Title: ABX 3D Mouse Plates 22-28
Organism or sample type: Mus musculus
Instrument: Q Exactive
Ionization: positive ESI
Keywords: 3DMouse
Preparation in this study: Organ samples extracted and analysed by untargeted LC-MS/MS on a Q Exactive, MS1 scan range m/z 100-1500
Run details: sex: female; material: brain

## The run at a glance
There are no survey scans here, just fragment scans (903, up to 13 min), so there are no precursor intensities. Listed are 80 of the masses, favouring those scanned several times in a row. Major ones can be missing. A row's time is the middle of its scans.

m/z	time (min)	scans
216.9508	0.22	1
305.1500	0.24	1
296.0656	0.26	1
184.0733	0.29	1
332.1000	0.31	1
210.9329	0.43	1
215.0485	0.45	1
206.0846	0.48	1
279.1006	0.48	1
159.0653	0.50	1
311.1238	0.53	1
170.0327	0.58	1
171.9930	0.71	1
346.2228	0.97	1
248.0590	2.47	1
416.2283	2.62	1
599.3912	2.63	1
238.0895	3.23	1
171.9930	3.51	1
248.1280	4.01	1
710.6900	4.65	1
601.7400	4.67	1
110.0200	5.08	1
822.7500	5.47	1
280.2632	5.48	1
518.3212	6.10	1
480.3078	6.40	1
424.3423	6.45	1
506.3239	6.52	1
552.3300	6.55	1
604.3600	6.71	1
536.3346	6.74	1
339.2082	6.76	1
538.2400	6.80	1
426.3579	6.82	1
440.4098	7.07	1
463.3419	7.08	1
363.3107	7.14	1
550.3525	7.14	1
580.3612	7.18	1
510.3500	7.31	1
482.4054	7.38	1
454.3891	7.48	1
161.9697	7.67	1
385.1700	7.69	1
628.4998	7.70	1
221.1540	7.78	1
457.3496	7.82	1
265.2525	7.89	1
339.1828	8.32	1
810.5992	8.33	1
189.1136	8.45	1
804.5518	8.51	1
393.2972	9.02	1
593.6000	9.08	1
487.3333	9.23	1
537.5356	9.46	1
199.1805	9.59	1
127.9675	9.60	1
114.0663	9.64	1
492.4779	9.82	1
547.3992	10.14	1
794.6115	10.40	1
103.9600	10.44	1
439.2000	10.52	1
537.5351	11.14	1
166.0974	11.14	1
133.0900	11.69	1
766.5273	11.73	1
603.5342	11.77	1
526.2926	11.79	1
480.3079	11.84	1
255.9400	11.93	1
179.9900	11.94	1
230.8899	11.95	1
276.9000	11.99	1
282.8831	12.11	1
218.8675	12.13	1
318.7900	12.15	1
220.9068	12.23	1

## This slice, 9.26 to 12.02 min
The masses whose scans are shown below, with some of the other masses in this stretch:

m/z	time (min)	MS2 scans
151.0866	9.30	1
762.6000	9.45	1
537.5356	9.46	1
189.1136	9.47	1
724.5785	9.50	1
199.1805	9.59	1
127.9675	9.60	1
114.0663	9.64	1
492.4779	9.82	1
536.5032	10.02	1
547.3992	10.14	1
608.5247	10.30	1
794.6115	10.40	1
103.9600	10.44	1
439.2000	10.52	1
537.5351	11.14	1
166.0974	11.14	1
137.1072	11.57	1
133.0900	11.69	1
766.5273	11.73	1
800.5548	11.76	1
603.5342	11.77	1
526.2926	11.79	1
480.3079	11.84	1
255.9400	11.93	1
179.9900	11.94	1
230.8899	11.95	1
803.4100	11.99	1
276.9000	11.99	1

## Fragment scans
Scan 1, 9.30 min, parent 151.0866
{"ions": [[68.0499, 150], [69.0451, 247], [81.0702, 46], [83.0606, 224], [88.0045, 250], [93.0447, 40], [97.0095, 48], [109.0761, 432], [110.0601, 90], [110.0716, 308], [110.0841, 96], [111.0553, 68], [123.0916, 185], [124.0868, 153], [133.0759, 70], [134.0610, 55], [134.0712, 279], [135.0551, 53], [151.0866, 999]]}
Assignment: C8H11N2O+; most likely C8H10N2O as [M+H]+. No structure assigned. Estimated probability 0.97.
Peak assignments:
  68.0499: C4H6N+ (C4H5NO lost)
  69.0451: C3H5N2+ (C5H6O lost)
  81.0702: C6H9+ (C2H2N2O lost)
  83.0606: C4H7N2+ (C4H4O lost)
  93.0447: C5H5N2+ (C3H6O lost)
  109.0761: C6H9N2+ (C2H2O lost)
  110.0601: C6H8NO+ (C2H3N lost)
  111.0553: C5H7N2O+ (C3H4 lost)
  123.0916: C7H11N2+ (CO lost)
  133.0759: C8H9N2+ (H2O lost)
  134.0610: C8H8NO+ (NH3 lost)
  135.0551: C7H7N2O+ (CH4 lost)
  151.0866: precursor
Structure candidates for C8H10N2O [M+H]+, most likely first:
  4`-Aminoacetanilide, CC(=O)Nc1ccc(N)cc1, p=0.27
  3-Aminoacetanilide, CC(=O)Nc1cccc(N)c1, p=0.08
  2-Acetyl-3,5-dimethylpyrazine, CC(=O)c1ncc(C)nc1C, p=0.05
  2-Acetyl-3,6-dimethylpyrazine, CC(=O)c1nc(C)cnc1C, p=0.04
  not listed, p=0.56

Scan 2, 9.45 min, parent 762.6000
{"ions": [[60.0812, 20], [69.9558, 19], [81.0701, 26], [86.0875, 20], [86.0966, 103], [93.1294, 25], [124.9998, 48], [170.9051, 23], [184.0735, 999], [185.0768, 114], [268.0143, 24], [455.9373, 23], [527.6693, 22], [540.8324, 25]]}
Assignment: Level 3: PC 34:0 | C42H84NO8P | [M+H]+.
Peak assignments:
  86.0966: C5H12N+
  124.9998: C2H6O4P+
  184.0735: C5H15NO4P+

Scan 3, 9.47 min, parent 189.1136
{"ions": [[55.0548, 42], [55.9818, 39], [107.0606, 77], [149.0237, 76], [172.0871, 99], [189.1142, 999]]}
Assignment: C10H13N4+; most likely C10H12N4 as [M+H]+. No structure assigned. Estimated probability 0.92.
Peak assignments:
  55.0548: C4H7+
  107.0606: C6H7N2+ (C4H6N2 lost)
  172.0871: C10H10N3+ (NH3 lost)
  189.1142: precursor
Structure candidates for C10H12N4 [M+H]+, most likely first:
  1-[4-(1,2,4-triazol-1-yl)phenyl]ethanamine, CC(N)c1ccc(-n2cncn2)cc1, p=0.11
  naphthalene-1,2,7,8-tetramine, Nc1ccc2ccc(N)c(N)c2c1N, p=0.05
  2-(1H-imidazol-2-yl)-1-pyridin-4-ylethanamine, NC(Cc1ncc[nH]1)c1ccncc1, p=0.03
  not listed, p=0.81

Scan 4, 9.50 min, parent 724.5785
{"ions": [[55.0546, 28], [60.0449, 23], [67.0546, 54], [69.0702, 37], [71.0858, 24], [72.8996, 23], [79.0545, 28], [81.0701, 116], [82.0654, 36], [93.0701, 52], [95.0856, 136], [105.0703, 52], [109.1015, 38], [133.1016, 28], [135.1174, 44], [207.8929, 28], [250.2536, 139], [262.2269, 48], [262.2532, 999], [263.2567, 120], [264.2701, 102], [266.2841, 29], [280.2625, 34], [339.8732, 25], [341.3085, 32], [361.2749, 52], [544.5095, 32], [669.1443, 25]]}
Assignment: Low-mass fragments fit 105.0703 C8H9+, 95.0856 C7H11+, 93.0701 C7H9+, 81.0701 C6H9+, 67.0546 C5H7+.

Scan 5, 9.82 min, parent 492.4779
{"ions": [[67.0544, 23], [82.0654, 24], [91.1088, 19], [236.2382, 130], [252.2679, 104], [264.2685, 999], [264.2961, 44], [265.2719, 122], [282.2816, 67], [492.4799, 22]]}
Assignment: ceramide; Cer 18:1;O2/14:0; C32H63NO3; [M+H-H2O]+.
Peak assignments:
  236.2382: C16H30N+
  252.2679: C17H34N+
  264.2685: C18H34N+
  492.4799: precursor

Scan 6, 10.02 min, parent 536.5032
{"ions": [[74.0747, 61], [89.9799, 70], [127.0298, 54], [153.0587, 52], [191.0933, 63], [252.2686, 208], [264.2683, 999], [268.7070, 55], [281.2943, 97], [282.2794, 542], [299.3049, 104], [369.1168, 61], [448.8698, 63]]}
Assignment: Fragments are those of a ceramide. Mass fits Cer 18:1;O2/16:1, C34H65NO3, as [M+H]+.
Peak assignments:
  252.2686: C17H34N+
  264.2683: C18H34N+
  282.2794: C18H36NO+

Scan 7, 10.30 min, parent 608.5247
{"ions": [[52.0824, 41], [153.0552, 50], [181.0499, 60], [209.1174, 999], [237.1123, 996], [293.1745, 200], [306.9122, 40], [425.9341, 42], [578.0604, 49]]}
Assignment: Best ion formula, uncertain: C37H70NO5+. Estimated probability 0.59.
Peak assignments:
  153.0552: C8H9O3+
  181.0499: C9H9O4+
  209.1174: C12H17O3+
  237.1123: C13H17O4+
  293.1745: C17H25O4+

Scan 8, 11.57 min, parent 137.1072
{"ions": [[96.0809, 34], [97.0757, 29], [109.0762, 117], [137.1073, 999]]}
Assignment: The ion is C8H13N2+. Estimated probability 0.99.
Peak assignments:
  96.0809: C6H10N+ (C2H3N lost)
  97.0757: C5H9N2+ (C3H4 lost)
  109.0762: C6H9N2+ (C2H4 lost)
  137.1073: precursor
Structure candidates for C8H12N2 [M+H]+, most likely first:
  2-ethyl-3,5-dimethylpyrazine, CCc1ncc(C)nc1C, p=0.23
  2,3,5,6-Tetramethylpyrazine, Cc1nc(C)c(C)nc1C, p=0.09
  not listed, p=0.68

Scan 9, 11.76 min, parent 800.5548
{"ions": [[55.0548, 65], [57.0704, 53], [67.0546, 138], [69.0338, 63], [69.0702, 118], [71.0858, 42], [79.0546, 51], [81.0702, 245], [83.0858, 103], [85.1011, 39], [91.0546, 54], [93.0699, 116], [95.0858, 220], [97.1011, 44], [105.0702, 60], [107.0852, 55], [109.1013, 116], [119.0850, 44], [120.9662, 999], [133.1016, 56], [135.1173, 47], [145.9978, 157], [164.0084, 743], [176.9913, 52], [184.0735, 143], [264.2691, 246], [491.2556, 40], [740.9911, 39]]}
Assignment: Low-mass fragments fit 133.1016 C10H13+, 109.1013 C8H13+, 107.0852 C8H11+, 105.0702 C8H9+, 95.0858 C7H11+, 93.0699 C7H9+, 91.0546 C7H7+, 83.0858 C6H11+, 81.0702 C6H9+, 79.0546 C6H7+, 69.0702 C5H9+, 69.0338 C4H5O+, 67.0546 C5H7+, 57.0704 C4H9+, 55.0548 C4H7+.

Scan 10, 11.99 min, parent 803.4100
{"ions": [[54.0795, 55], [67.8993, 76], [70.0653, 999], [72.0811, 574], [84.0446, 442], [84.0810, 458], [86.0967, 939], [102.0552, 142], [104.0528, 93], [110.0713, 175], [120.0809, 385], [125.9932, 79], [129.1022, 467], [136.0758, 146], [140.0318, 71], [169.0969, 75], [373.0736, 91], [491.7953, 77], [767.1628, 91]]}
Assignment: Low-mass fragments fit 169.0969 C8H13N2O2+, 136.0758 C8H10NO+, 129.1022 C6H13N2O+, 120.0809 C8H10N+, 110.0713 C5H8N3+, 102.0552 C4H8NO2+, 86.0967 C5H12N+, 84.0810 C5H10N+, 84.0446 C4H6NO+, 72.0811 C4H10N+, 70.0653 C4H8N+.

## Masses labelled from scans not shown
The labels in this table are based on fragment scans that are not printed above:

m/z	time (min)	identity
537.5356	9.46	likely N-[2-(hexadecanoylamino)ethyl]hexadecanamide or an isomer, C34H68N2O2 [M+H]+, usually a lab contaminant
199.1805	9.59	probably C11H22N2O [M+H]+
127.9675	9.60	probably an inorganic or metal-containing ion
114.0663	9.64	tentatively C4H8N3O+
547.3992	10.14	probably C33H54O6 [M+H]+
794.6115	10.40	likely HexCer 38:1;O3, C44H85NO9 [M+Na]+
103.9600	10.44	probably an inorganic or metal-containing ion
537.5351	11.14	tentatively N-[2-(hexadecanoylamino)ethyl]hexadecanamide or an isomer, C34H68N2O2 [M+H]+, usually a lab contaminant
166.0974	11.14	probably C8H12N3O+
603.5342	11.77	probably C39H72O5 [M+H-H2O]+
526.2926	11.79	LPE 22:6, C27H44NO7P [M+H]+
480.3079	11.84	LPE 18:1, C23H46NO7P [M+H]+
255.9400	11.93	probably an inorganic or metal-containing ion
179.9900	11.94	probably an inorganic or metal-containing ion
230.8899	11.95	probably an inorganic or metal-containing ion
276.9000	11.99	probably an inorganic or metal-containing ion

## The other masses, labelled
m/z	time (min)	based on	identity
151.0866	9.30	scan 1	probably C8H10N2O [M+H]+
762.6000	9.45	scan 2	PC 34:0, C42H84NO8P [M+H]+
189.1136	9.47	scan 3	probably C10H12N4 [M+H]+
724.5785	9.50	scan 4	unknown
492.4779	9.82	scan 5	Cer 18:1;O2/14:0, C32H63NO3 [M+H-H2O]+
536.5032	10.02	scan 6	Cer 18:1;O2/16:1, C34H65NO3 [M+H]+
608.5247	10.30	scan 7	tentatively C37H70NO5+
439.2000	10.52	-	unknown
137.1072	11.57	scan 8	C8H13N2+
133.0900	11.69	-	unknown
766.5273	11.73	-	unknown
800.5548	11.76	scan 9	unknown
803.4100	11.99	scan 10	unknown